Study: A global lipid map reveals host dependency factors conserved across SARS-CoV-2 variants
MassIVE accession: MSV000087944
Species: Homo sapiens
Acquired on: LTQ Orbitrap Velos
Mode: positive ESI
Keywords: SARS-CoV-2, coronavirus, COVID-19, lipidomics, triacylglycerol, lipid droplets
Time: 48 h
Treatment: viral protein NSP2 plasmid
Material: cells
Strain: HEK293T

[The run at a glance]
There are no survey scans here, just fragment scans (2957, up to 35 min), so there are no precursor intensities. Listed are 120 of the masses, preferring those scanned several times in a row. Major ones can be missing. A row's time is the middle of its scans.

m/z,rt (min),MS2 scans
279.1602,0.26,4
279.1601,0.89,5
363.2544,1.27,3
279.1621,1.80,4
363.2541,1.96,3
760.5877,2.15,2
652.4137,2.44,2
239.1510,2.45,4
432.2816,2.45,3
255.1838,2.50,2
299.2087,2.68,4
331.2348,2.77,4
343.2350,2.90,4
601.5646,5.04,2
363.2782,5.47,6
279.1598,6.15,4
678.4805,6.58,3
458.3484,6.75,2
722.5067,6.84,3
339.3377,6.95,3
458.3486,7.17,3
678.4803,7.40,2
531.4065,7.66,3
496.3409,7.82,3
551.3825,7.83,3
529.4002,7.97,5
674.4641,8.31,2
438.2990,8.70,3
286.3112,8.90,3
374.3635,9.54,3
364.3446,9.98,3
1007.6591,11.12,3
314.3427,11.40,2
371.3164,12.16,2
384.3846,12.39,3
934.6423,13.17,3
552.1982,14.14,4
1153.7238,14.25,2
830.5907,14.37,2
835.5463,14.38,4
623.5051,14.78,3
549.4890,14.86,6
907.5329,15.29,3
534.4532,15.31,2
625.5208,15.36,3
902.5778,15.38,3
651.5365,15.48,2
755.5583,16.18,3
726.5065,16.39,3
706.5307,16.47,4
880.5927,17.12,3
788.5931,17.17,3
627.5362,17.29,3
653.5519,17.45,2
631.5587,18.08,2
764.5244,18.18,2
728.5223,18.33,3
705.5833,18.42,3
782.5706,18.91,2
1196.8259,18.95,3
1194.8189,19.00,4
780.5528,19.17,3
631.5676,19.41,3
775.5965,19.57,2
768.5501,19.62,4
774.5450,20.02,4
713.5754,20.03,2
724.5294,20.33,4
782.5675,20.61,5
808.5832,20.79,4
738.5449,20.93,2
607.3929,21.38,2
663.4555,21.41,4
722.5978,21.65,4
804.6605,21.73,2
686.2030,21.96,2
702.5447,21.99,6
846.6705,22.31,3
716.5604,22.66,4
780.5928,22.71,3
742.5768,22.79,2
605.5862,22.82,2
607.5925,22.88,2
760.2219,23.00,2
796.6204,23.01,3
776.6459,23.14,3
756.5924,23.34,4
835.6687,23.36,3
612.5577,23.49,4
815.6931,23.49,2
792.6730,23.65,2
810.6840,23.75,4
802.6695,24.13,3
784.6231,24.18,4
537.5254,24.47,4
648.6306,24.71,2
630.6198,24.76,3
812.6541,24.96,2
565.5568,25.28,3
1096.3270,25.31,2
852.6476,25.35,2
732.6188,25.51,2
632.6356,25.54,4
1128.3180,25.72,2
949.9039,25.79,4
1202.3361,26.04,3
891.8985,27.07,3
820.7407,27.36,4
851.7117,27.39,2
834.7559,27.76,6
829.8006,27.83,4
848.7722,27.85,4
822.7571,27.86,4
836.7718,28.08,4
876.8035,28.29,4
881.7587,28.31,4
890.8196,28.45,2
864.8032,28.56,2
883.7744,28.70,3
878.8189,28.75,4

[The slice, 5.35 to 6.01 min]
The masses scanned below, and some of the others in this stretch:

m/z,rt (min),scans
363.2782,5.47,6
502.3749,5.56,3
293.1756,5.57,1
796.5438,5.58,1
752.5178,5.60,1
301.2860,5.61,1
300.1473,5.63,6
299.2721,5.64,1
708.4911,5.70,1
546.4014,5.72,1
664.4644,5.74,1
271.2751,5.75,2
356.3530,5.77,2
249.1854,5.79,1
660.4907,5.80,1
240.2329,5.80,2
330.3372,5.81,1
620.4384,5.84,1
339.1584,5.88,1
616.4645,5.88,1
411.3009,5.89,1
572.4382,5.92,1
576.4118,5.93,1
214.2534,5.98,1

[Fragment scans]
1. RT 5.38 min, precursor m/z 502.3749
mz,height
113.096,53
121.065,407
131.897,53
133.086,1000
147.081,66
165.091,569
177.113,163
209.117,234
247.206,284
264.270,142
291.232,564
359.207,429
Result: Tentatively CCCCCCCCCc1ccc(OCCOCCOCCOCCOCCOCCO)cc1 or a related isomer (C27H48O7, [M+NH4]+).
Fragment ions: 113.096 = C7H13O+ | 121.065 = C8H9O+ | 147.081 = C10H11O+ | 165.091 = C10H13O2+ | 209.117 = C12H17O3+ | 247.206 = C17H27O+ | 359.207 = C18H31O7+
Chance of each structure for C27H48O7 [M+NH4]+: CCCCCCCCCc1ccc(OCCOCCOCCOCCOCCOCCO)cc1 (0.37) | CCCCCCC(C)(C)c1ccc(OCCOCCOCCOCCOCCOCCO)cc1 (0.29) | CCC(C)CCC(CC)c1ccc(OCCOCCOCCOCCOCCOCCO)cc1 (0.04) | not listed (0.30)

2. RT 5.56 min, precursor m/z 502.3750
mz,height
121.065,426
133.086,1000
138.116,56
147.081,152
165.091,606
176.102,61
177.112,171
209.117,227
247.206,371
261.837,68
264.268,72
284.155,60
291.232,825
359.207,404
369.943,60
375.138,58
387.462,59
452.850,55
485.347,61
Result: Tentatively CCCCCCCCCc1ccc(OCCOCCOCCOCCOCCOCCO)cc1 or a related isomer (C27H48O7, [M+NH4]+).
Fragment ions: 121.065 = C8H9O+ | 147.081 = C10H11O+ | 165.091 = C10H13O2+ | 209.117 = C12H17O3+ | 247.206 = C17H27O+ | 359.207 = C18H31O7+
Chance of each structure for C27H48O7 [M+NH4]+: CCCCCCCCCc1ccc(OCCOCCOCCOCCOCCOCCO)cc1 (0.37) | CCCCCCC(C)(C)c1ccc(OCCOCCOCCOCCOCCOCCO)cc1 (0.29) | CCC(C)CCC(CC)c1ccc(OCCOCCOCCOCCOCCOCCO)cc1 (0.04) | not listed (0.30)

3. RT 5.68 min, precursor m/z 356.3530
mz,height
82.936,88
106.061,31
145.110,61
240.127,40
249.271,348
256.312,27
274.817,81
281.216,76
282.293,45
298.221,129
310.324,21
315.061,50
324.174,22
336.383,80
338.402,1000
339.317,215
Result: Ion formula probably C22H46NO2+. Much of the strong signal is not assigned to this ion.

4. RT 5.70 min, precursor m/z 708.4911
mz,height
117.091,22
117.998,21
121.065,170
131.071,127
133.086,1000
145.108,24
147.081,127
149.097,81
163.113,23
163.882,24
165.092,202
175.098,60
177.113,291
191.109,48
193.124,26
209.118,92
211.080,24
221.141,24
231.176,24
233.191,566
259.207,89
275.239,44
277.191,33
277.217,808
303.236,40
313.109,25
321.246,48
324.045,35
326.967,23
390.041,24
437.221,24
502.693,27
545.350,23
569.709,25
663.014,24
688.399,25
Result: Likely formula C36H66O12 ([M+NH4]+, ion C36H70NO12+).
Fragment ions: 121.065 = C8H9O+ | 131.071 = C6H11O3+ | 133.086 = C6H13O3+ | 147.081 = C10H11O+ | 149.097 = C10H13O+ | 165.092 = C10H13O2+ | 177.113 = C8H17O4+ | 209.118 = C12H17O3+ | 233.191 = C16H25O+ | 259.207 = C18H27O+ | 275.239 = C19H31O+ | 277.217 = C18H29O2+
Chance of each structure for C36H66O12 [M+NH4]+: Octoxynol-11, CC(C)(C)CC(C)(C)c1ccc(OCCOCCOCCOCCOCCOCCOCCOCCOCCOCCOCCO)cc1 (0.44) | CCCCCCCCc1ccc(OCCOCCOCCOCCOCCOCCOCCOCCOCCOCCOCCO)cc1 (0.20) | not listed (0.36)

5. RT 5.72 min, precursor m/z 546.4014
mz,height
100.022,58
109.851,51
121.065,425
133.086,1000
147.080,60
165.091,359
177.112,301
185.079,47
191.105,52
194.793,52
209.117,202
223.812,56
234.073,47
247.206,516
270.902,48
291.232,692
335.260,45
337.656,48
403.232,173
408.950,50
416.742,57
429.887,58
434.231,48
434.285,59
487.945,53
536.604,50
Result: Tentatively CCCCCCCCCc1ccc(OCCOCCOCCOCCOCCOCCOCCO)cc1 or a related isomer (C29H52O8, [M+NH4]+).
Fragment ions: 121.065 = C8H9O+ | 147.080 = C10H11O+ | 165.091 = C10H13O2+ | 247.206 = C17H27O+ | 291.232 = C19H31O2+
Chance of each structure for C29H52O8 [M+NH4]+: CCCCCCCCCc1ccc(OCCOCCOCCOCCOCCOCCOCCO)cc1 (0.21) | CCCCCCC(C)(C)c1ccc(OCCOCCOCCOCCOCCOCCOCCO)cc1 (0.17) | not listed (0.62)

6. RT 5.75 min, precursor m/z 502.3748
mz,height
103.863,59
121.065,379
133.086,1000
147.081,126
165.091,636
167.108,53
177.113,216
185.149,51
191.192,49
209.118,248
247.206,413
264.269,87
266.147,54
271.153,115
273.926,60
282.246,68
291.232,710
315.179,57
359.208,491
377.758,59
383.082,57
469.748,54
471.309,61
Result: Tentatively CCCCCCCCCc1ccc(OCCOCCOCCOCCOCCOCCO)cc1 or a related isomer (C27H48O7, [M+NH4]+).
Fragment ions: 121.065 = C8H9O+ | 147.081 = C10H11O+ | 165.091 = C10H13O2+ | 167.108 = C10H15O2+ | 209.118 = C12H17O3+ | 247.206 = C17H27O+ | 264.269 = C18H34N+ | 359.208 = C18H31O7+
Chance of each structure for C27H48O7 [M+NH4]+: CCCCCCCCCc1ccc(OCCOCCOCCOCCOCCOCCO)cc1 (0.37) | CCCCCCC(C)(C)c1ccc(OCCOCCOCCOCCOCCOCCO)cc1 (0.29) | CCC(C)CCC(CC)c1ccc(OCCOCCOCCOCCOCCOCCO)cc1 (0.04) | not listed (0.30)

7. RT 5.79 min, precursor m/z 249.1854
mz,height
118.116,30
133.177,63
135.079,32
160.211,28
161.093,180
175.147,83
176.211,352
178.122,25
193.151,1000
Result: Ion formula C16H25O2+; adduct and structure open. This scan alone may not settle the call. Much of the strong signal is not assigned to this ion.

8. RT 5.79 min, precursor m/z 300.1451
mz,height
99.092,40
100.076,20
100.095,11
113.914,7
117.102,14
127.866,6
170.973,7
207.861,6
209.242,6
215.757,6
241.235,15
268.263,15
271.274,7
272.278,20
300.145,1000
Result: Low-mass fragments fit 100.076 C5H10NO+, 99.092 C5H11N2+. No confident formula. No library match.

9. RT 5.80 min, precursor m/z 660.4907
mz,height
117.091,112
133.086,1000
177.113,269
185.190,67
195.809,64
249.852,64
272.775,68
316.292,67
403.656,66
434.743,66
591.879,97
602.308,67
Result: Tentatively CCCCCCCCCCOCCOCCOCCOCCOCCOCCOCCOCCOCCOCCOCCO or a related isomer (C32H66O12, [M+NH4]+).
Fragment ions: 117.091 = C6H13O2+ | 133.086 = C6H13O3+ | 177.113 = C8H17O4+ | 185.190 = C12H25O+

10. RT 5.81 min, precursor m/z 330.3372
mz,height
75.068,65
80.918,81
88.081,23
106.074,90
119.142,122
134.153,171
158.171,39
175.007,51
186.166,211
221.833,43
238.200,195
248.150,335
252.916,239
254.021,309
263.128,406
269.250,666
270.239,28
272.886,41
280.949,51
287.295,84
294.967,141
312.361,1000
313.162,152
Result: Ion formula probably C20H44NO2+. Much of the strong signal is not assigned to this ion.

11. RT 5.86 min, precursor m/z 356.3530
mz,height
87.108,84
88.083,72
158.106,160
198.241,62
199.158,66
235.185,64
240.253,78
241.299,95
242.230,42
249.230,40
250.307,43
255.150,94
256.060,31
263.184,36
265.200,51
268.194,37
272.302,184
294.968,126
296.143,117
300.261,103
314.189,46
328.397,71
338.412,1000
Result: Ion formula probably C22H46NO2+. Much of the strong signal is not assigned to this ion.

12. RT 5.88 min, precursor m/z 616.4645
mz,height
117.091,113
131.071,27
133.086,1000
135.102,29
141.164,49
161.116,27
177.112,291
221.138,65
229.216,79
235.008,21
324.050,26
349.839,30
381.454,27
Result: Tentatively CCCCCCCCCCOCCOCCOCCOCCOCCOCCOCCOCCOCCOCCO or a related isomer (C30H62O11, [M+NH4]+). Class: Organooxygen compounds.
Fragment ions: 117.091 = C6H13O2+ | 133.086 = C6H13O3+ | 141.164 = C10H21+ | 177.112 = C8H17O4+ | 221.138 = C10H21O5+

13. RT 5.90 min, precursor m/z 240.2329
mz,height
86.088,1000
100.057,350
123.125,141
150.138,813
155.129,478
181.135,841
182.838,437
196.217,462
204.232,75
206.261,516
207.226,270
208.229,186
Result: Ion formula probably C15H30NO+. This scan alone may not settle the call. Much of the strong signal is not assigned to this ion.

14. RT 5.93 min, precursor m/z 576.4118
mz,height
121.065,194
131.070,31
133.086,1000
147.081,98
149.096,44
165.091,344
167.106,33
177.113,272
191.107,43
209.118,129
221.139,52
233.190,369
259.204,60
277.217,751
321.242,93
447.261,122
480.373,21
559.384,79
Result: Ion formula C30H58NO9+; adduct and structure open. Class: Benzene and substituted derivatives.
Fragment ions: 121.065 = C8H9O+ | 133.086 = C6H13O3+ | 147.081 = C10H11O+ | 149.096 = C10H13O+ | 165.091 = C10H13O2+ | 177.113 = C8H17O4+ | 191.107 = C12H15O2+ | 209.118 = C12H17O3+ | 221.139 = C10H21O5+ | 233.190 = C16H25O+ | 277.217 = C18H29O2+ | 447.261 = C22H39O9+

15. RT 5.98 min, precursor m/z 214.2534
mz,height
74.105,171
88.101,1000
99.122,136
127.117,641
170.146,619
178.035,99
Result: Ion formula probably C14H32N+. Much of the strong signal is not assigned to this ion.

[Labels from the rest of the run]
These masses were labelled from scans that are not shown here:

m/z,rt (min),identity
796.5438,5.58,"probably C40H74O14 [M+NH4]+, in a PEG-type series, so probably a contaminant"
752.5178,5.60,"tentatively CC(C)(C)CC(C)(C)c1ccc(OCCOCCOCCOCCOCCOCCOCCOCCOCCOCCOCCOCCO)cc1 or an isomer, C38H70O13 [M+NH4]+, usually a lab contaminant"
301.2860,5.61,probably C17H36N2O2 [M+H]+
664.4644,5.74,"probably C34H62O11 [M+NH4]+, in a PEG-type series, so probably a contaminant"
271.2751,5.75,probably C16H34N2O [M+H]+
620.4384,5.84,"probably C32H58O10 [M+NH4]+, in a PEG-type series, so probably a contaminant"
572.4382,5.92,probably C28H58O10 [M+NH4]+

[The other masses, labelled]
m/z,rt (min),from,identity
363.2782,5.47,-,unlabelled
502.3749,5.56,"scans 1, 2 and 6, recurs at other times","tentatively CCCCCCCCCc1ccc(OCCOCCOCCOCCOCCOCCO)cc1 or an isomer, C27H48O7 [M+NH4]+, usually a lab contaminant (perhaps background, or a peak's tail)"
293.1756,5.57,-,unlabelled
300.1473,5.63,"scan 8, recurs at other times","unlabelled (perhaps background, or a peak's tail)"
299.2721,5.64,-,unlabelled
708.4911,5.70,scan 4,"probably C36H66O12 [M+NH4]+, in a PEG-type series, so probably a contaminant"
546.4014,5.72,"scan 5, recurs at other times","tentatively CCCCCCCCCc1ccc(OCCOCCOCCOCCOCCOCCOCCO)cc1 or an isomer, C29H52O8 [M+NH4]+, usually a lab contaminant (perhaps background, or a peak's tail)"
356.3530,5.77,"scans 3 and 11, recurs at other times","tentatively C22H46NO2+ (the spectrum may be mixed) (perhaps background, or a peak's tail)"
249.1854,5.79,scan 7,probably C16H25O2+ (the spectrum may be mixed)
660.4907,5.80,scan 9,"tentatively CCCCCCCCCCOCCOCCOCCOCCOCCOCCOCCOCCOCCOCCOCCO or an isomer, C32H66O12 [M+NH4]+, usually a lab contaminant"
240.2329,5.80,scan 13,tentatively C15H30NO+ (the spectrum may be mixed)
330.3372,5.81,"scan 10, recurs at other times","tentatively C20H44NO2+ (the spectrum may be mixed) (perhaps background, or a peak's tail)"
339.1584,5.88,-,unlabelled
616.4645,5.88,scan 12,"tentatively CCCCCCCCCCOCCOCCOCCOCCOCCOCCOCCOCCOCCOCCO or an isomer, C30H62O11 [M+NH4]+, usually a lab contaminant"
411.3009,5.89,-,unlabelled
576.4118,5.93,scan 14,"C30H58NO9+, in a PEG-type series, so probably a contaminant"
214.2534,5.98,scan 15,tentatively C14H32N+ (the spectrum may be mixed)